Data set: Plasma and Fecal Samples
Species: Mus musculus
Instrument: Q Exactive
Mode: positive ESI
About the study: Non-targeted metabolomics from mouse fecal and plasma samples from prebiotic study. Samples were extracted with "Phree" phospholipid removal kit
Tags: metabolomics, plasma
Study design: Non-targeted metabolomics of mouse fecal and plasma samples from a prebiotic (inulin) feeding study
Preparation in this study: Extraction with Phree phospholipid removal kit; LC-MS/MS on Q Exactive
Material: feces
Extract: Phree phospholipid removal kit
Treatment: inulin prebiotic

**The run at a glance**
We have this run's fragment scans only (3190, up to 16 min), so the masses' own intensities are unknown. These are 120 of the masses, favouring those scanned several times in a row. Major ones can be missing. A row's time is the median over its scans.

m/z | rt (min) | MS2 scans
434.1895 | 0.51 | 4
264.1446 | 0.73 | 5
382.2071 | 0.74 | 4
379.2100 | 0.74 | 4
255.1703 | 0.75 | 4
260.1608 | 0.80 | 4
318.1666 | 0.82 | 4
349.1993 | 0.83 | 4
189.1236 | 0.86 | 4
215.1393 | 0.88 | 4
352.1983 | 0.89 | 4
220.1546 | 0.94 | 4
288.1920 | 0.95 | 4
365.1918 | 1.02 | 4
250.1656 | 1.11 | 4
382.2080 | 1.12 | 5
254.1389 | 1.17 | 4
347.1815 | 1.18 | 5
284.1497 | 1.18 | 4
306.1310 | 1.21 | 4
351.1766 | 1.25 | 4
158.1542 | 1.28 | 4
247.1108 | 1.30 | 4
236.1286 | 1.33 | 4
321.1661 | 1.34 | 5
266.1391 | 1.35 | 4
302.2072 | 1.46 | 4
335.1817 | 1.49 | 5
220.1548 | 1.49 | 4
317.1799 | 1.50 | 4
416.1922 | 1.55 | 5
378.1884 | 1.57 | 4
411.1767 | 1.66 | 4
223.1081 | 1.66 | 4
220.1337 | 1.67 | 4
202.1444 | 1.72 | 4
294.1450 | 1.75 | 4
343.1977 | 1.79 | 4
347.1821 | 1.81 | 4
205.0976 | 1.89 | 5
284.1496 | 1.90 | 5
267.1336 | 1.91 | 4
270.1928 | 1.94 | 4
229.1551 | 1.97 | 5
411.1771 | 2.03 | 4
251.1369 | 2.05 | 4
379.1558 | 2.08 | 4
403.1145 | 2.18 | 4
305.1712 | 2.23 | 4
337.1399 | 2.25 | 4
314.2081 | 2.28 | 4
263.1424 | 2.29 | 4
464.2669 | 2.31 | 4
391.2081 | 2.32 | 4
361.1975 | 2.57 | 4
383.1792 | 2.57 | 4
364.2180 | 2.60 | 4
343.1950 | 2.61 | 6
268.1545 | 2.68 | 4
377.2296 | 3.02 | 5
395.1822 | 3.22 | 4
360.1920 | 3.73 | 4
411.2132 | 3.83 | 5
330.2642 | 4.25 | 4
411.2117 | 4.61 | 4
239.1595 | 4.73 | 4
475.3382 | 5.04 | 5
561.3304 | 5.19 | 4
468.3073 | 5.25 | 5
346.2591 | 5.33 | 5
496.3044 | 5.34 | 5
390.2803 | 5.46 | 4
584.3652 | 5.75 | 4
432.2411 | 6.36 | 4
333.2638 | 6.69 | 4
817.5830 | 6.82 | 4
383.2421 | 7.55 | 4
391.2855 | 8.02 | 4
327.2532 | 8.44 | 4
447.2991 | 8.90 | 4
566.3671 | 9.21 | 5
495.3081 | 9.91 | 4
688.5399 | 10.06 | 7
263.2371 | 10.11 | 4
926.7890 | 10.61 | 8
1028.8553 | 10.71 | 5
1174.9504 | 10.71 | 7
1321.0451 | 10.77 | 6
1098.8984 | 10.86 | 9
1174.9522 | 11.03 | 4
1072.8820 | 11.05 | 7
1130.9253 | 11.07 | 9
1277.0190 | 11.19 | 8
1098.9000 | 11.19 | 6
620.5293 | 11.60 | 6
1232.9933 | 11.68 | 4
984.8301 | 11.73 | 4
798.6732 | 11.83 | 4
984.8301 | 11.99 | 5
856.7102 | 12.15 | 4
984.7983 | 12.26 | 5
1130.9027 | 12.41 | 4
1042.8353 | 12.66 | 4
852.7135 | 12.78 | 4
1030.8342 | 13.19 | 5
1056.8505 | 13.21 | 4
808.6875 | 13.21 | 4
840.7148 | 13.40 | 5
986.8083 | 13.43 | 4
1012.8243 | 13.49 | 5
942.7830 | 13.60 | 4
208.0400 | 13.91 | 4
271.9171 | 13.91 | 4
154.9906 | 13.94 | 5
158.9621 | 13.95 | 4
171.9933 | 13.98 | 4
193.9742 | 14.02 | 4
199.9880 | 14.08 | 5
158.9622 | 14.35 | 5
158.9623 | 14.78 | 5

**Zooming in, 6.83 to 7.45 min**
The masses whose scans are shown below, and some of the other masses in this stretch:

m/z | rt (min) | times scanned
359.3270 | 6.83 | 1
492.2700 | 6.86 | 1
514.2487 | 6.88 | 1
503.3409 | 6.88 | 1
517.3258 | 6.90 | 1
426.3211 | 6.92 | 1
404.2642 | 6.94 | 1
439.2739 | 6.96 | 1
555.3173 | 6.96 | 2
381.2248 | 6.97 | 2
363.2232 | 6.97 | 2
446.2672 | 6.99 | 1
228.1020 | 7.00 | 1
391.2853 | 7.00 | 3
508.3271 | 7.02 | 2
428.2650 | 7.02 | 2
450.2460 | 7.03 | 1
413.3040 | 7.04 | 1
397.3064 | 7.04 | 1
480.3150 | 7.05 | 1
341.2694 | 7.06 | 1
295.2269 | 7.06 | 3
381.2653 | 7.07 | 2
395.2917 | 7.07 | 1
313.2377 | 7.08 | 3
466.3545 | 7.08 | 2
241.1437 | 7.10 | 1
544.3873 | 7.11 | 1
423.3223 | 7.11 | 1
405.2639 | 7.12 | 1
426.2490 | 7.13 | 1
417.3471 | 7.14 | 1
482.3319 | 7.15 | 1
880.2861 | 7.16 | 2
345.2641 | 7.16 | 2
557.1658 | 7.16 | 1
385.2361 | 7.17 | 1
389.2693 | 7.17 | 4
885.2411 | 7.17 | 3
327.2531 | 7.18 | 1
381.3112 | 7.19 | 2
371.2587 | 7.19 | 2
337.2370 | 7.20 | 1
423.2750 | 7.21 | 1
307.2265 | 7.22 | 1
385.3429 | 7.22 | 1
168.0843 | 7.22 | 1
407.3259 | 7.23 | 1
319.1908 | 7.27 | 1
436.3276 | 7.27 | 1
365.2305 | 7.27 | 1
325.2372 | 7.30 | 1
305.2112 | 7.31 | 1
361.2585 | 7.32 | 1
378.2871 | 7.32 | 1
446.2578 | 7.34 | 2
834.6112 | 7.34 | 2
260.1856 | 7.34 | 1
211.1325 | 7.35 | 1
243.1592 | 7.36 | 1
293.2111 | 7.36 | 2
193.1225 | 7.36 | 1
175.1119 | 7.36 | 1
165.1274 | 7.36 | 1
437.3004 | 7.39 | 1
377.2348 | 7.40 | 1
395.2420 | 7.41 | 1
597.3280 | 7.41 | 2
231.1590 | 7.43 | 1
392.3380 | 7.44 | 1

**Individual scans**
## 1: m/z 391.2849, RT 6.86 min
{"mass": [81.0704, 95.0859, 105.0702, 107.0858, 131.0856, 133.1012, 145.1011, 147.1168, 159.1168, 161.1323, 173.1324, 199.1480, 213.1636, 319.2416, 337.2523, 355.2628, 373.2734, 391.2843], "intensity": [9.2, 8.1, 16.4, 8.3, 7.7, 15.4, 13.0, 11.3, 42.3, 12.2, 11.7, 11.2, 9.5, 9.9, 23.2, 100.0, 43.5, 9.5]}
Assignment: Ion formula C24H39O4+; adduct and structure open. Confidence 1.00. Likely class: Steroids and steroid derivatives.
Fragment ions: 81.0704 C6H9+ | 95.0859 C7H11+ | 105.0702 C8H9+ | 107.0858 C8H11+ | 131.0856 C10H11+ | 133.1012 C10H13+ | 145.1011 C11H13+ | 147.1168 C11H15+ | 159.1168 C12H15+ | 161.1323 C12H17+ | 173.1324 C13H17+ | 199.1480 C15H19+ | 213.1636 C16H21+ | 319.2416 C24H31+ | 337.2523 C24H33O+ | 355.2628 C24H35O2+ | 373.2734 C24H37O3+ | 391.2843 precursor

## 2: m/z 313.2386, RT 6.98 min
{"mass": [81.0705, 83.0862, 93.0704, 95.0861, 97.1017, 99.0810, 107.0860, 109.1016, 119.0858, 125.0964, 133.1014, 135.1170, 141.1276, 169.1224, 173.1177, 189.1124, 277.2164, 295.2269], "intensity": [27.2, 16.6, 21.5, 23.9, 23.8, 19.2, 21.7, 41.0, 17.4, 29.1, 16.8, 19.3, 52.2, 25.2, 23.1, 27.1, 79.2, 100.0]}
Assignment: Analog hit: FA 18:2;O3 | [M+H-H2O]+ | delta +2.0157 | +H2. Ion formula C18H33O4+. The link is tentative.
Fragment ions: 81.0705 C6H9+ | 83.0862 C6H11+ | 93.0704 C7H9+ | 95.0861 C7H11+ | 97.1017 C7H13+ | 99.0810 C6H11O+ | 107.0860 C8H11+ | 109.1016 C8H13+ | 119.0858 C9H11+ | 125.0964 C8H13O+ | 133.1014 C10H13+ | 135.1170 C10H15+ | 277.2164 C18H29O2+ | 295.2269 C18H31O3+

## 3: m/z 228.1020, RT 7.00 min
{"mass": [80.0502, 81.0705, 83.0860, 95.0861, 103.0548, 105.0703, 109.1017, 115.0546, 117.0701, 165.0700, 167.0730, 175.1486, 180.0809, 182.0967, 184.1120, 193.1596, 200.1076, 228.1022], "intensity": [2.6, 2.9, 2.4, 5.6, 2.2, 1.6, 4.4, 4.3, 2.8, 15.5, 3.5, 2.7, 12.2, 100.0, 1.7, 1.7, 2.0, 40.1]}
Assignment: Level 3: related to the [M+H]+ ion of 3-phenyl-2-pyrrolylpropanoic acid, O=C(O)C(Cc1ccccc1)n1cccc1, with +C (+12.0000 Da). So [M+H]+ of C14H13NO2. The link is tentative.
Fragment ions: 80.0502 C5H6N+ | 103.0548 C8H7+ | 105.0703 C8H9+ | 115.0546 C9H7+ | 117.0701 C9H9+ | 165.0700 C13H9+ | 180.0809 C13H10N+ | 182.0967 C13H12N+ | 200.1076 C13H14NO+ | 228.1022 precursor

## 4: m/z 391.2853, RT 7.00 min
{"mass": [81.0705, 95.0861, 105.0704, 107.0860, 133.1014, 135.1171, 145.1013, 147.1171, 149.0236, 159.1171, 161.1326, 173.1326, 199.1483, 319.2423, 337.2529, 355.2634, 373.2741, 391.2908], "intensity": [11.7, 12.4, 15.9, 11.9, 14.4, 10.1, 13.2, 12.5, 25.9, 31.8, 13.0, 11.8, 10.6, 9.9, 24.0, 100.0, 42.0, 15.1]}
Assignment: Likely formula C24H38O4 ([M+H]+, ion C24H39O4+). Confidence 0.80.
Chance of each structure for C24H38O4 [M+H]+: CC(CCC(=O)O)C1CCC2C3CC(=O)C4CC(O)CCC4(C)C3CCC12C: 9% | 3beta,7beta-Dihydroxychol-5-en-24-oic Acid, CC(CCC(=O)O)C1CCC2C3C(O)C=C4CC(O)CCC4(C)C3CCC12C: 5% | not listed: 86%
Fragment ions: 81.0705 C6H9+ | 95.0861 C7H11+ | 105.0704 C8H9+ | 107.0860 C8H11+ | 133.1014 C10H13+ | 135.1171 C10H15+ | 145.1013 C11H13+ | 147.1171 C11H15+ | 149.0236 C8H5O3+ | 159.1171 C12H15+ | 161.1326 C12H17+ | 173.1326 C13H17+ | 199.1483 C15H19+ | 319.2423 C24H31+ | 337.2529 C24H33O+ | 355.2634 C24H35O2+ | 373.2741 C24H37O3+

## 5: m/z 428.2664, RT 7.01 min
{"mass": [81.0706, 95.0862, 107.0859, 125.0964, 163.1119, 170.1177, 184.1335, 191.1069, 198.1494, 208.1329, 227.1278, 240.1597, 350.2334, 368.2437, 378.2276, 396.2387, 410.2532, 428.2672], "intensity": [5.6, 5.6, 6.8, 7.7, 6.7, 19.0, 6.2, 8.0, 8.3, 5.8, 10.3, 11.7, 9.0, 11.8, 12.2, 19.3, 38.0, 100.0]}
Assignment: Ion formula C22H38NO7+; adduct and structure open. Confidence 0.96.
Fragment ions: 81.0706 C6H9+ | 95.0862 C7H11+ | 107.0859 C8H11+ | 125.0964 C8H13O+ | 163.1119 C11H15O+ | 170.1177 C9H16NO2+ | 184.1335 C10H18NO2+ | 191.1069 C12H15O2+ | 198.1494 C11H20NO2+ | 208.1329 C12H18NO2+ | 227.1278 C12H19O4+ | 240.1597 C13H22NO3+ | 350.2334 C20H32NO4+ | 368.2437 C20H34NO5+ | 378.2276 C21H32NO5+ | 396.2387 C21H34NO6+ | 410.2532 C22H36NO6+ | 428.2672 precursor

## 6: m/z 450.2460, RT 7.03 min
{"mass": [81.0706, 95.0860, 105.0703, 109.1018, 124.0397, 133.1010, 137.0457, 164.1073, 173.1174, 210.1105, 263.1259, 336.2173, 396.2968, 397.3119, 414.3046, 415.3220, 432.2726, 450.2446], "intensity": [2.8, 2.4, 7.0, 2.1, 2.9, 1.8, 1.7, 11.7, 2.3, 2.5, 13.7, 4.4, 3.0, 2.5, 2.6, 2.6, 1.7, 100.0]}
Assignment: Ion formula C22H37NNaO7+; adduct and structure open. This ion alone may not settle the call. Confidence 0.94.
Fragment ions: 81.0706 C6H9+ | 95.0860 C7H11+ | 105.0703 C8H9+ | 109.1018 C8H13+ | 124.0397 C6H6NO2+ | 133.1010 C10H13+ | 137.0457 C4H9O5+ | 164.1073 C10H14NO+ | 173.1174 C9H17O3+ | 210.1105 C9H17NNaO3+ | 263.1259 C13H20NaO4+ | 336.2173 C19H30NO4+ | 450.2446 precursor

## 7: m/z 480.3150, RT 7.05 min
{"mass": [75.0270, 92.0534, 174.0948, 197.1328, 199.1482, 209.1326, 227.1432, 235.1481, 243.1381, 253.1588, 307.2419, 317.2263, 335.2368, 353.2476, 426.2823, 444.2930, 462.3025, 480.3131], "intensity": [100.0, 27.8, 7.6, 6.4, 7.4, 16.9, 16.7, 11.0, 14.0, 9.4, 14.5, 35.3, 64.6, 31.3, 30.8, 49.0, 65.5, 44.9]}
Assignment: Ion formula C27H46NO4S+; adduct and structure open. Confidence 0.99.
Fragment ions: 75.0270 C3H7S+ | 92.0534 C3H10NS+ | 174.0948 C8H16NOS+ | 197.1328 C15H17+ | 199.1482 C15H19+ | 209.1326 C16H17+ | 227.1432 C16H19O+ | 235.1481 C18H19+ | 243.1381 C16H19O2+ | 253.1588 C18H21O+ | 317.2263 C24H29+ | 335.2368 C24H31O+ | 353.2476 C24H33O2+ | 426.2823 C27H40NOS+ | 444.2930 C27H42NO2S+ | 462.3025 C27H44NO3S+ | 480.3131 precursor

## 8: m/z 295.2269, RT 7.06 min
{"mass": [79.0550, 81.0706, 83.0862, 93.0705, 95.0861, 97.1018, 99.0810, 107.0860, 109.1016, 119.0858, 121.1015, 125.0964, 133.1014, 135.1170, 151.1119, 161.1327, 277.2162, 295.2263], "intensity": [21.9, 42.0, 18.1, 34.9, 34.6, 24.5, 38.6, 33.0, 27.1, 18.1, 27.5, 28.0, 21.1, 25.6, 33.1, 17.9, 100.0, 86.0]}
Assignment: Ion formula C18H31O3+; adduct and structure open. Confidence 1.00.
Fragment ions: 79.0550 C6H7+ | 81.0706 C6H9+ | 83.0862 C6H11+ | 93.0705 C7H9+ | 95.0861 C7H11+ | 97.1018 C7H13+ | 99.0810 C6H11O+ | 107.0860 C8H11+ | 109.1016 C8H13+ | 119.0858 C9H11+ | 121.1015 C9H13+ | 125.0964 C8H13O+ | 133.1014 C10H13+ | 135.1170 C10H15+ | 151.1119 C10H15O+ | 161.1327 C12H17+ | 277.2162 C18H29O2+ | 295.2263 precursor

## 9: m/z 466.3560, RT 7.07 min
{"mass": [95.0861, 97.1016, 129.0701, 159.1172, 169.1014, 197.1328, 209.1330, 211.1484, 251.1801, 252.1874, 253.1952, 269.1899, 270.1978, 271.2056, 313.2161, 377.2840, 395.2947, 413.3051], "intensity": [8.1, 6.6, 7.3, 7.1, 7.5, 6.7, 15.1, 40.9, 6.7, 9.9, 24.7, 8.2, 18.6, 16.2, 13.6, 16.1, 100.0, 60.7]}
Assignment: Likely formula C27H44O5 ([M+NH4]+, ion C27H48NO5+). Confidence 0.98. Likely class: Steroids and steroid derivatives.
Chance of each structure for C27H44O5 [M+NH4]+: 7beta,12alpha-Dihydroxy-3-oxo-5beta-cholestan-26-oic acid, CC(CCCC(C)C1CCC2C3C(O)CC4CC(=O)CCC4(C)C3CC(O)C12C)C(=O)O: 9% | CC(C)CC1(O)CC(C)C2C1C(=O)C1C3C(O)C(O)C4CC(O)CCC4(C)C3CCC12C: 4% | not listed: 87%
Fragment ions: 95.0861 C7H11+ | 97.1016 C7H13+ | 129.0701 C10H9+ | 159.1172 C12H15+ | 169.1014 C13H13+ | 197.1328 C15H17+ | 209.1330 C16H17+ | 211.1484 C16H19+ | 251.1801 C19H23+ | 253.1952 C19H25+ | 377.2840 C27H37O+ | 395.2947 C27H39O2+ | 413.3051 C27H41O3+

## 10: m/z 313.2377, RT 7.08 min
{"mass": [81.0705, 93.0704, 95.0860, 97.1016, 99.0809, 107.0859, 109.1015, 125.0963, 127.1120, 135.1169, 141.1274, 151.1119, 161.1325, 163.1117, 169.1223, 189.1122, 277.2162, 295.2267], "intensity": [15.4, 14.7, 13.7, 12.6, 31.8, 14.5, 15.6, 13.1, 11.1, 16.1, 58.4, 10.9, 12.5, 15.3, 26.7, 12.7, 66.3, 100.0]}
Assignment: Level 3: related to FA 18:2;O, with +O (+15.9949 Da). So [M+H]+ of C18H32O4. Reads as an extra oxygen (hydroxylated or oxidized form). The formula is firmer than the structure.
Fragment ions: 81.0705 C6H9+ | 93.0704 C7H9+ | 95.0860 C7H11+ | 97.1016 C7H13+ | 99.0809 C6H11O+ | 107.0859 C8H11+ | 109.1015 C8H13+ | 125.0963 C8H13O+ | 127.1120 C8H15O+ | 135.1169 C10H15+ | 151.1119 C10H15O+ | 161.1325 C12H17+ | 163.1117 C11H15O+ | 169.1223 C10H17O2+ | 277.2162 C18H29O2+ | 295.2267 C18H31O3+

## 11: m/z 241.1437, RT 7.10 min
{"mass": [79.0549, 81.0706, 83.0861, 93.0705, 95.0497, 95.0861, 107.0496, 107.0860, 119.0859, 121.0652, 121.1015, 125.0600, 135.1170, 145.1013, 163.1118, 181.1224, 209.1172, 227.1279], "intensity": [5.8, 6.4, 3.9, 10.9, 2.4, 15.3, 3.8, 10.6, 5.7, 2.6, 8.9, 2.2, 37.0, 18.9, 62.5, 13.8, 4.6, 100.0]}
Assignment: Likely formula C13H20O4 ([M+H]+, ion C13H21O4+). Confidence 0.99.
Fragment ions: 79.0549 C6H7+ | 81.0706 C6H9+ | 93.0705 C7H9+ | 95.0861 C7H11+ | 107.0860 C8H11+ | 119.0859 C9H11+ | 121.1015 C9H13+ | 135.1170 C10H15+ | 145.1013 C11H13+ | 163.1118 C11H15O+ | 181.1224 C11H17O2+ | 209.1172 C12H17O3+ | 227.1279 C12H19O4+

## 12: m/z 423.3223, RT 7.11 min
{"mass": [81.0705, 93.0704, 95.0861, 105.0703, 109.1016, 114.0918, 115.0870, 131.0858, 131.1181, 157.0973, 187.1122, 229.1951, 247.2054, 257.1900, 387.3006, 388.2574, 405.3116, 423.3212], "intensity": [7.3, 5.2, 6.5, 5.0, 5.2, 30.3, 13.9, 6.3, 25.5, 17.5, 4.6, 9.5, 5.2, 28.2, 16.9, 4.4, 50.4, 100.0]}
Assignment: Likely formula C24H42N2O4 ([M+H]+, ion C24H43N2O4+). Confidence 0.88.
Fragment ions: 81.0705 C6H9+ | 93.0704 C7H9+ | 95.0861 C7H11+ | 105.0703 C8H9+ | 109.1016 C8H13+ | 114.0918 C6H12NO+ | 115.0870 C5H11N2O+ | 131.0858 C10H11+ | 131.1181 C6H15N2O+ | 157.0973 C7H13N2O2+ | 187.1122 C13H15O+ | 229.1951 C17H25+ | 247.2054 C17H27O+ | 387.3006 C24H39N2O2+ | 405.3116 C24H41N2O3+ | 423.3212 precursor

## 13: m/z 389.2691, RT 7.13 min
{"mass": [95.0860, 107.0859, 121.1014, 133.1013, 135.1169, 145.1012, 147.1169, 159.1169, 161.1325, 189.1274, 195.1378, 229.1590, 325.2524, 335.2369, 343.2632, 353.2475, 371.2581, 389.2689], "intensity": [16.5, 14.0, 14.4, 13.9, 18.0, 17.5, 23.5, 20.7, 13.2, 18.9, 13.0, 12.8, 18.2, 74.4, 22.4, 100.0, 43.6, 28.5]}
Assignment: Ion formula C24H37O4+; adduct and structure open. Confidence 1.00. Likely class: Steroids and steroid derivatives.
Fragment ions: 95.0860 C7H11+ | 107.0859 C8H11+ | 121.1014 C9H13+ | 133.1013 C10H13+ | 135.1169 C10H15+ | 145.1012 C11H13+ | 147.1169 C11H15+ | 159.1169 C12H15+ | 161.1325 C12H17+ | 189.1274 C13H17O+ | 195.1378 C12H19O2+ | 229.1590 C16H21O+ | 325.2524 C23H33O+ | 335.2369 C24H31O+ | 343.2632 C23H35O2+ | 353.2475 C24H33O2+ | 371.2581 C24H35O3+ | 389.2689 precursor

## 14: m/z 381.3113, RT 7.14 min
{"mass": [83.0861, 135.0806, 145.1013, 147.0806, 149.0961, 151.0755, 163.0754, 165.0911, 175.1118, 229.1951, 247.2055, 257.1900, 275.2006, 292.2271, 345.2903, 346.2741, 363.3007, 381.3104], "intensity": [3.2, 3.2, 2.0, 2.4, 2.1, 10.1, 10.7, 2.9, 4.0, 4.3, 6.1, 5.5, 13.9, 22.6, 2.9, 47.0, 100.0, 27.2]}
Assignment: Ion formula C22H41N2O3+; adduct and structure open. Confidence 0.98.
Fragment ions: 151.0755 C9H11O2+ | 163.0754 C10H11O2+ | 175.1118 C12H15O+ | 247.2055 C17H27O+ | 292.2271 C18H30NO2+ | 346.2741 C22H36NO2+ | 363.3007 C22H39N2O2+ | 381.3104 precursor

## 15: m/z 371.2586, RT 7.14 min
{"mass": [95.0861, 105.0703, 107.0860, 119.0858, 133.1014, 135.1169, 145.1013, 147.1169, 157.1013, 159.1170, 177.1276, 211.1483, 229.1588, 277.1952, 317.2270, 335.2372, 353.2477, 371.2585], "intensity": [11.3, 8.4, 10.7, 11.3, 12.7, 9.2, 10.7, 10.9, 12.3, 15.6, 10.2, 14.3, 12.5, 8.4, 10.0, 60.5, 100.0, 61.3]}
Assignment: Ion formula C24H35O3+; adduct and structure open. Confidence 1.00. Likely class: Steroids and steroid derivatives.
Fragment ions: 95.0861 C7H11+ | 105.0703 C8H9+ | 107.0860 C8H11+ | 119.0858 C9H11+ | 133.1014 C10H13+ | 135.1169 C10H15+ | 145.1013 C11H13+ | 147.1169 C11H15+ | 157.1013 C12H13+ | 159.1170 C12H15+ | 177.1276 C12H17O+ | 211.1483 C16H19+ | 229.1588 C16H21O+ | 277.1952 C21H25+ | 317.2270 C24H29+ | 335.2372 C24H31O+ | 353.2477 C24H33O2+ | 371.2585 precursor

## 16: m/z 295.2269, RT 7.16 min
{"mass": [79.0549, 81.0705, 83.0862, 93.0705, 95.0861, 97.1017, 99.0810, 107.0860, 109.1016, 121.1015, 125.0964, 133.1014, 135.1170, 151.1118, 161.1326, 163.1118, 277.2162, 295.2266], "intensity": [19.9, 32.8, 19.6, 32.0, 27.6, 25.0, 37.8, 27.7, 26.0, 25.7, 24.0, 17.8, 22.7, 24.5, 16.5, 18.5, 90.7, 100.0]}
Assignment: Ion formula C18H31O3+; adduct and structure open. Confidence 1.00.
Fragment ions: 79.0549 C6H7+ | 81.0705 C6H9+ | 83.0862 C6H11+ | 93.0705 C7H9+ | 95.0861 C7H11+ | 97.1017 C7H13+ | 99.0810 C6H11O+ | 107.0860 C8H11+ | 109.1016 C8H13+ | 121.1015 C9H13+ | 125.0964 C8H13O+ | 133.1014 C10H13+ | 135.1170 C10H15+ | 151.1118 C10H15O+ | 161.1326 C12H17+ | 163.1118 C11H15O+ | 277.2162 C18H29O2+ | 295.2266 precursor

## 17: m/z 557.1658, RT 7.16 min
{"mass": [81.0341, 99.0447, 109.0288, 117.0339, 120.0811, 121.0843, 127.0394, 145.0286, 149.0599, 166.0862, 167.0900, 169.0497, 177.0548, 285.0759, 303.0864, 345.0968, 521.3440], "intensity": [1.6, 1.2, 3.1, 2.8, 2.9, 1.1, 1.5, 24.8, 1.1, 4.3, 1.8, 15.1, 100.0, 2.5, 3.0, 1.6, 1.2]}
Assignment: Ion formula C28H29O12+; adduct and structure open. Confidence 0.91. Likely class: Cinnamic acids and derivatives.
Fragment ions: 145.0286 C9H5O2+ | 169.0497 C8H9O4+ | 177.0548 C10H9O3+

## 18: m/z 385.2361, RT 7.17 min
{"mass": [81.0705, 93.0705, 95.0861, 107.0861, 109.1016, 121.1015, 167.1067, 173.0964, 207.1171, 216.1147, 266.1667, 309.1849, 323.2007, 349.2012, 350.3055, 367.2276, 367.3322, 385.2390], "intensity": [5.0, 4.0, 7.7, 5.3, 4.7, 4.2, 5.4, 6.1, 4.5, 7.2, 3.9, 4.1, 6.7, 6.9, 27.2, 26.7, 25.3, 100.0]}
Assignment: By mass alone: 121.1015 C9H13+, 109.1016 C8H13+, 107.0861 C8H11+, 95.0861 C7H11+, 93.0705 C7H9+, 81.0705 C6H9+.

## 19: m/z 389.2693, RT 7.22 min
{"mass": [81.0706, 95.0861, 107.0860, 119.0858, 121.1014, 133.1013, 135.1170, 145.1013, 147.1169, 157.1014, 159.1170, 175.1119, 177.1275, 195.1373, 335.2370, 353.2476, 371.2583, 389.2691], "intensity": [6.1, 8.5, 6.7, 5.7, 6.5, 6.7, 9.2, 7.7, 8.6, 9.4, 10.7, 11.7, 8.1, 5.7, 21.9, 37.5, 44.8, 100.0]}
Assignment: Ion formula C24H37O4+; adduct and structure open. Confidence 1.00. Likely class: Steroids and steroid derivatives.
Fragment ions: 81.0706 C6H9+ | 95.0861 C7H11+ | 107.0860 C8H11+ | 119.0858 C9H11+ | 121.1014 C9H13+ | 133.1013 C10H13+ | 135.1170 C10H15+ | 145.1013 C11H13+ | 147.1169 C11H15+ | 157.1014 C12H13+ | 159.1170 C12H15+ | 175.1119 C12H15O+ | 177.1275 C12H17O+ | 335.2370 C24H31O+ | 353.2476 C24H33O2+ | 371.2583 C24H35O3+ | 389.2691 precursor

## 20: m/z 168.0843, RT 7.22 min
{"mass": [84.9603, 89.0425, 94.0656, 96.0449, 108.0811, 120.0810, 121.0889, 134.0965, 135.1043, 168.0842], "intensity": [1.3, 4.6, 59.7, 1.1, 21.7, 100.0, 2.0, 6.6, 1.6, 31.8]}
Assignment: Ion formula probably C9H14NS+. Confidence 0.89.
Chance of each structure: 3-(3-methylsulfanylpropyl)pyridine, CSCCCc1cccnc1 as [M+H]+: 14% | [1-(3-methylsulfanylpropyl)pyrrol-2-yl]methanol, CSCCCn1cccc1CO as [M+H-H2O]+: 6% | not listed: 80%
Fragment ions: 89.0425 C4H9S+ | 94.0656 C6H8N+ | 108.0811 C7H10N+ | 120.0810 C8H10N+ | 134.0965 C9H12N+ | 168.0842 precursor

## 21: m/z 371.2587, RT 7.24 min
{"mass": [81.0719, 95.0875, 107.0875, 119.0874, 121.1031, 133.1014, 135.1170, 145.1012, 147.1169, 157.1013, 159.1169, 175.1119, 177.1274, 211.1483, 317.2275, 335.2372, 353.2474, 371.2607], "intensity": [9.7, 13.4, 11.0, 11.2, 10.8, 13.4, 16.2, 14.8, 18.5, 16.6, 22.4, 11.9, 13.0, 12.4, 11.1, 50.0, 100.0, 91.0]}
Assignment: Ion formula C24H35O3+; adduct and structure open. Confidence 1.00. Likely class: Steroids and steroid derivatives.
Fragment ions: 133.1014 C10H13+ | 135.1170 C10H15+ | 145.1012 C11H13+ | 147.1169 C11H15+ | 157.1013 C12H13+ | 159.1169 C12H15+ | 175.1119 C12H15O+ | 177.1274 C12H17O+ | 211.1483 C16H19+ | 317.2275 C24H29+ | 335.2372 C24H31O+ | 353.2474 C24H33O2+ | 371.2607 precursor

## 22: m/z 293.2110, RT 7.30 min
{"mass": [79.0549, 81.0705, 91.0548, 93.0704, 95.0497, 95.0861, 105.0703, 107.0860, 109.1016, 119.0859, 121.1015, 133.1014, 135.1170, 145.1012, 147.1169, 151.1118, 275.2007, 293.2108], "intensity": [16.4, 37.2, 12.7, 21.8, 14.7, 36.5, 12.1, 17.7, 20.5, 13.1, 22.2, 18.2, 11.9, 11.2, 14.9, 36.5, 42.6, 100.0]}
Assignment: Ion formula C18H29O3+; adduct and structure open. Confidence 1.00.
Fragment ions: 79.0549 C6H7+ | 81.0705 C6H9+ | 91.0548 C7H7+ | 93.0704 C7H9+ | 95.0497 C6H7O+ | 95.0861 C7H11+ | 105.0703 C8H9+ | 107.0860 C8H11+ | 109.1016 C8H13+ | 119.0859 C9H11+ | 121.1015 C9H13+ | 133.1014 C10H13+ | 135.1170 C10H15+ | 145.1012 C11H13+ | 147.1169 C11H15+ | 151.1118 C10H15O+ | 275.2007 C18H27O2+ | 293.2108 precursor

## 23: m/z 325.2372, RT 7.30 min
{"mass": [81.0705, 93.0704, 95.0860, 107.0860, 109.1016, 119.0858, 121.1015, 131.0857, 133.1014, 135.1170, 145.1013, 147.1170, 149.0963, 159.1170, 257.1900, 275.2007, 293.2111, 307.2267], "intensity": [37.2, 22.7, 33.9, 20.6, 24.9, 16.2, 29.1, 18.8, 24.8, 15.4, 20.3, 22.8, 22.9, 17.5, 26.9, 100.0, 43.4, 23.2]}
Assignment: Ion formula C19H33O4+; adduct and structure open. Confidence 1.00.
Fragment ions: 81.0705 C6H9+ | 93.0704 C7H9+ | 95.0860 C7H11+ | 107.0860 C8H11+ | 109.1016 C8H13+ | 119.0858 C9H11+ | 121.1015 C9H13+ | 131.0857 C10H11+ | 133.1014 C10H13+ | 135.1170 C10H15+ | 145.1013 C11H13+ | 147.1170 C11H15+ | 149.0963 C10H13O+ | 159.1170 C12H15+ | 257.1900 C18H25O+ | 275.2007 C18H27O2+ | 293.2111 C18H29O3+ | 307.2267 C19H31O3+

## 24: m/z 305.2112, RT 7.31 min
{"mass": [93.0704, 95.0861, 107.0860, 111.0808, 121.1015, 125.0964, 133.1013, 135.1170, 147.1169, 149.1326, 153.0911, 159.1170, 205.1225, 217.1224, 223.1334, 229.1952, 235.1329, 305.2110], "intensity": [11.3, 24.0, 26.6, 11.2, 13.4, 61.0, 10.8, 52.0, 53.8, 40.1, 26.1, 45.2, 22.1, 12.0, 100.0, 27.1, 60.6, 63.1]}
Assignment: Ion formula C19H29O3+; adduct and structure open. Confidence 1.00.
Fragment ions: 93.0704 C7H9+ | 95.0861 C7H11+ | 107.0860 C8H11+ | 111.0808 C7H11O+ | 121.1015 C9H13+ | 125.0964 C8H13O+ | 133.1013 C10H13+ | 135.1170 C10H15+ | 147.1169 C11H15+ | 149.1326 C11H17+ | 153.0911 C9H13O2+ | 159.1170 C12H15+ | 205.1225 C13H17O2+ | 217.1224 C14H17O2+ | 223.1334 C13H19O3+ | 229.1952 C17H25+ | 235.1329 C14H19O3+ | 305.2110 precursor

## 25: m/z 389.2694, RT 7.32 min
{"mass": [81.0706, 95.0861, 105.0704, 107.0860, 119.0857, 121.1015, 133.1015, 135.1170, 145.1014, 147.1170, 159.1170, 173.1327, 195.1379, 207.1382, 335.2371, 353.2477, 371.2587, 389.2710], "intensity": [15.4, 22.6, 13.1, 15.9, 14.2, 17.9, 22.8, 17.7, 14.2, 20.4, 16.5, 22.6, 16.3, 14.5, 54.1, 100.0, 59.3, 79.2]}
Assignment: Ion formula C24H37O4+; adduct and structure open. Confidence 1.00. Likely class: Steroids and steroid derivatives.
Fragment ions: 81.0706 C6H9+ | 95.0861 C7H11+ | 105.0704 C8H9+ | 107.0860 C8H11+ | 119.0857 C9H11+ | 121.1015 C9H13+ | 133.1015 C10H13+ | 135.1170 C10H15+ | 145.1014 C11H13+ | 147.1170 C11H15+ | 159.1170 C12H15+ | 173.1327 C13H17+ | 195.1379 C12H19O2+ | 207.1382 C13H19O2+ | 335.2371 C24H31O+ | 353.2477 C24H33O2+ | 371.2587 C24H35O3+ | 389.2710 precursor

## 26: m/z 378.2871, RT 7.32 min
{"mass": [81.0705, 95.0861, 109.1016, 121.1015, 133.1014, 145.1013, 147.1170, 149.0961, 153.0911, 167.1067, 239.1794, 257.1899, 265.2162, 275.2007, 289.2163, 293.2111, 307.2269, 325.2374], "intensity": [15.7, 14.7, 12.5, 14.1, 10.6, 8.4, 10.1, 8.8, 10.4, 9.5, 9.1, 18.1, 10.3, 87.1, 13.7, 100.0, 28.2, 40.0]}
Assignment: Likely formula C19H36O6 ([M+NH4]+, ion C19H40NO6+). Confidence 0.98. Likely class: Fatty Acyls.
Fragment ions: 81.0705 C6H9+ | 95.0861 C7H11+ | 109.1016 C8H13+ | 121.1015 C9H13+ | 133.1014 C10H13+ | 145.1013 C11H13+ | 147.1170 C11H15+ | 149.0961 C10H13O+ | 153.0911 C9H13O2+ | 167.1067 C10H15O2+ | 265.2162 C17H29O2+ | 275.2007 C18H27O2+ | 289.2163 C19H29O2+ | 293.2111 C18H29O3+ | 307.2269 C19H31O3+ | 325.2374 C19H33O4+

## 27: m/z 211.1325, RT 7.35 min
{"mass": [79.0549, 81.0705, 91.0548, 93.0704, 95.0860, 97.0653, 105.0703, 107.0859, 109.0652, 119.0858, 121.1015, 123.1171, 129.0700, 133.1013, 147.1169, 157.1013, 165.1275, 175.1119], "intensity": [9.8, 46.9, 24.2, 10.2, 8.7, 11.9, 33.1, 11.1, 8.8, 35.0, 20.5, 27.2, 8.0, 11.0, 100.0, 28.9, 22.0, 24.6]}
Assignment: Tentatively the lipid FA 12:2;O2 (C12H20O4, [M+H-H2O]+). Confidence 0.50.
Fragment ions: 79.0549 C6H7+ | 81.0705 C6H9+ | 91.0548 C7H7+ | 93.0704 C7H9+ | 95.0860 C7H11+ | 97.0653 C6H9O+ | 105.0703 C8H9+ | 107.0859 C8H11+ | 109.0652 C7H9O+ | 119.0858 C9H11+ | 121.1015 C9H13+ | 123.1171 C9H15+ | 129.0700 C10H9+ | 133.1013 C10H13+ | 147.1169 C11H15+ | 157.1013 C12H13+ | 165.1275 C11H17O+ | 175.1119 C12H15O+

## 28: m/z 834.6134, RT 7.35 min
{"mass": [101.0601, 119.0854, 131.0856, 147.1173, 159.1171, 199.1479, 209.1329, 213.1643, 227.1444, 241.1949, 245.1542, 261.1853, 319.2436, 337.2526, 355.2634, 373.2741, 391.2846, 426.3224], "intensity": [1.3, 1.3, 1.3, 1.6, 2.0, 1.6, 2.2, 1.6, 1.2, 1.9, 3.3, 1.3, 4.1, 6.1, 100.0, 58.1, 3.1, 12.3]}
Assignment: Ion formula C48H84NO10+; adduct and structure open. Confidence 0.95.
Fragment ions: 319.2436 C24H31+ | 337.2526 C24H33O+ | 355.2634 C24H35O2+ | 373.2741 C24H37O3+ | 426.3224 C24H44NO5+

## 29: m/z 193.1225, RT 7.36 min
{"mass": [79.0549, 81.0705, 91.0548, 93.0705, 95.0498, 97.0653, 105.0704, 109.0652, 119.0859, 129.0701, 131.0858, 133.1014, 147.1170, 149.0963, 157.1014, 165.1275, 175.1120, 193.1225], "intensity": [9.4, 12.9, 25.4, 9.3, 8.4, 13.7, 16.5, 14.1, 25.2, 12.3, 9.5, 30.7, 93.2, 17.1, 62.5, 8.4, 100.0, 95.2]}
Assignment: Comes out with scan 27, and together they fit one molecule, C12H20O4, as [M+H-H2O]+ there and [M+H-2H2O]+ here. So this ion is probably C12H17O2+.
Fragment ions: 79.0549 C6H7+ | 81.0705 C6H9+ | 91.0548 C7H7+ | 93.0705 C7H9+ | 95.0498 C6H7O+ | 97.0653 C6H9O+ | 105.0704 C8H9+ | 109.0652 C7H9O+ | 119.0859 C9H11+ | 129.0701 C10H9+ | 131.0858 C10H11+ | 133.1014 C10H13+ | 147.1170 C11H15+ | 149.0963 C10H13O+ | 157.1014 C12H13+ | 165.1275 C11H17O+ | 175.1120 C12H15O+ | 193.1225 precursor

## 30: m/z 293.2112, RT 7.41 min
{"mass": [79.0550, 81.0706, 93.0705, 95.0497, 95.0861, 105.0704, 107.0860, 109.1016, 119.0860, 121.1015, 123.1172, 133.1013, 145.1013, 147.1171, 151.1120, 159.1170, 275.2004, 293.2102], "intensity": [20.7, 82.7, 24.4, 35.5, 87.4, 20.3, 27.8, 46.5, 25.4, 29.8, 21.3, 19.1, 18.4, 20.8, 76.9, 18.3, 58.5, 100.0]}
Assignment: Ion formula C18H29O3+; adduct and structure open. Confidence 1.00.
Fragment ions: 79.0550 C6H7+ | 81.0706 C6H9+ | 93.0705 C7H9+ | 95.0497 C6H7O+ | 95.0861 C7H11+ | 105.0704 C8H9+ | 107.0860 C8H11+ | 109.1016 C8H13+ | 119.0860 C9H11+ | 121.1015 C9H13+ | 123.1172 C9H15+ | 133.1013 C10H13+ | 145.1013 C11H13+ | 147.1171 C11H15+ | 151.1120 C10H15O+ | 159.1170 C12H15+ | 275.2004 C18H27O2+ | 293.2102 precursor

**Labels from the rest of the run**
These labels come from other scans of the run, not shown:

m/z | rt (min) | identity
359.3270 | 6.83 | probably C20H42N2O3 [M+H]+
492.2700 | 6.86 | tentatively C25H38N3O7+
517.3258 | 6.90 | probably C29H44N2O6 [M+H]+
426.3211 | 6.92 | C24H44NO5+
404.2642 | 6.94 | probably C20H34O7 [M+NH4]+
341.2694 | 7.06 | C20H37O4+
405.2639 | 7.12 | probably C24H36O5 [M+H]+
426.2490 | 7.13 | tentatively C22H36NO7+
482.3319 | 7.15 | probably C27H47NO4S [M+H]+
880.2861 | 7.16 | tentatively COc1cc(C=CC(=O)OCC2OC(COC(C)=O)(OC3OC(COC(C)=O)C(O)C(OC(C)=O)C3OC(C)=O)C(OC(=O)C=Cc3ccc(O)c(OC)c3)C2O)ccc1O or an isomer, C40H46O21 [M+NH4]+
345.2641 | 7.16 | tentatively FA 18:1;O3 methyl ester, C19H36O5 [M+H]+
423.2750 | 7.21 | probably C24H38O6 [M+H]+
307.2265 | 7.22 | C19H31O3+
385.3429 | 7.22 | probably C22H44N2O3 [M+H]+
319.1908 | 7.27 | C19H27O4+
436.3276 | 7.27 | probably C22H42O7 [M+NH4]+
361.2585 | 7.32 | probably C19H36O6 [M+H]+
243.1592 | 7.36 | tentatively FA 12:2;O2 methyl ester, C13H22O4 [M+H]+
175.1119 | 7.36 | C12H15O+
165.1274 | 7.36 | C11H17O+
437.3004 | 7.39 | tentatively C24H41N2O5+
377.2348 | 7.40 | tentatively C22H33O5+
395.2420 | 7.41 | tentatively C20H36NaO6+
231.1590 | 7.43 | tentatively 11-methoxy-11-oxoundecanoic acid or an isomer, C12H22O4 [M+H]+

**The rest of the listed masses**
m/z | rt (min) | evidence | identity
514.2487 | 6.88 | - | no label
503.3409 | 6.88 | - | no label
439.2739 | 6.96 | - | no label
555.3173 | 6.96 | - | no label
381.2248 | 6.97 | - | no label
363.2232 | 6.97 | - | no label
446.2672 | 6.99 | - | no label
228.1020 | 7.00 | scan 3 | probably C14H13NO2 [M+H]+
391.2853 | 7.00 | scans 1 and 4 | probably C24H38O4 [M+H]+
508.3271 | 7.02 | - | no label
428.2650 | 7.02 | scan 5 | C22H38NO7+
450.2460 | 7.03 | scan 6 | probably C22H37NNaO7+
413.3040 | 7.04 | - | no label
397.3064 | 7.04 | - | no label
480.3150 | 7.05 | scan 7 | C27H46NO4S+
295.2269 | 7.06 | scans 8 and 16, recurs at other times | C18H31O3+ (perhaps background, or a peak's tail)
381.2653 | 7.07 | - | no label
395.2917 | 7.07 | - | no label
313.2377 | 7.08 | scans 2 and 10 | probably C18H32O4 [M+H]+
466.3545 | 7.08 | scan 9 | probably C27H44O5 [M+NH4]+
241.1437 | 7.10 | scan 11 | probably C13H20O4 [M+H]+
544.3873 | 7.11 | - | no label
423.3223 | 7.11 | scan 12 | probably C24H42N2O4 [M+H]+
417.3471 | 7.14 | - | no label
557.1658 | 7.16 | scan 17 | C28H29O12+
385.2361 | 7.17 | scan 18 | no label
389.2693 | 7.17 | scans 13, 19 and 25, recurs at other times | C24H37O4+ (perhaps background, or a peak's tail)
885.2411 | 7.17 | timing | probably [M+Na]+ of the molecule that gives 880.2861 (C40H46O21)
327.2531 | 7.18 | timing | probably [M+H-H2O]+ of the molecule that gives 345.2641 (tentatively FA 18:1;O3 methyl ester)
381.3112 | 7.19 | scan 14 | C22H41N2O3+
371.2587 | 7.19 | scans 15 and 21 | C24H35O3+
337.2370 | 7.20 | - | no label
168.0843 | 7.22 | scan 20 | tentatively C9H14NS+
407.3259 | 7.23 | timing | probably [M+Na]+ of the molecule that gives 385.3429 (C22H44N2O3)
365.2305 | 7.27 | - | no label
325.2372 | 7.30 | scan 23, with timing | probably [M+H-2H2O]+ of the molecule that gives 361.2585 (C19H36O6)
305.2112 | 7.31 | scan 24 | C19H29O3+
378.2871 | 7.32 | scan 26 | probably C19H36O6 [M+NH4]+
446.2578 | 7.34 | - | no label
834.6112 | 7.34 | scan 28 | C48H84NO10+
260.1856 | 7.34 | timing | probably [M+NH4]+ of the molecule that gives 243.1592 (tentatively FA 12:2;O2 methyl ester)
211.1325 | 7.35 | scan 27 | tentatively FA 12:2;O2, C12H20O4 [M+H-H2O]+
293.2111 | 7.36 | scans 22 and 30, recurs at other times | C18H29O3+ (perhaps background, or a peak's tail)
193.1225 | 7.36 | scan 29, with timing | probably [M+H-2H2O]+ of the molecule that gives 211.1325 (tentatively FA 12:2;O2)
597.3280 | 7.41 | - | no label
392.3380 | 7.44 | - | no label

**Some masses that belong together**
- At 7.16 min, 2 masses probably come from one molecule, tentatively COc1cc(C=CC(=O)OCC2OC(COC(C)=O)(OC3OC(COC(C)=O)C(O)C(OC(C)=O)C3OC(C)=O)C(OC(=O)C=Cc3ccc(O)c(OC)c3)C2O)ccc1O or an isomer (C40H46O21): 880.2861 [M+NH4]+ and 885.2411 [M+Na]+.
- At 7.16 min, 2 masses probably come from one molecule, tentatively FA 18:1;O3 methyl ester (C19H36O5): 345.2641 [M+H]+ and 327.2531 [M+H-H2O]+.
- At 7.22 min, 2 masses probably come from one molecule, C22H44N2O3: 385.3429 [M+H]+ and 407.3259 [M+Na]+.
- At 7.32 min, 2 masses probably come from one molecule, C19H36O6: 361.2585 [M+H]+ and 325.2372 [M+H-2H2O]+.
- At 7.35 min, 2 masses probably come from one molecule, tentatively FA 12:2;O2 (C12H20O4): 211.1325 [M+H-H2O]+ and 193.1225 [M+H-2H2O]+.
- At 7.36 min, 2 masses probably come from one molecule, tentatively FA 12:2;O2 methyl ester (C13H22O4): 243.1592 [M+H]+ and 260.1856 [M+NH4]+.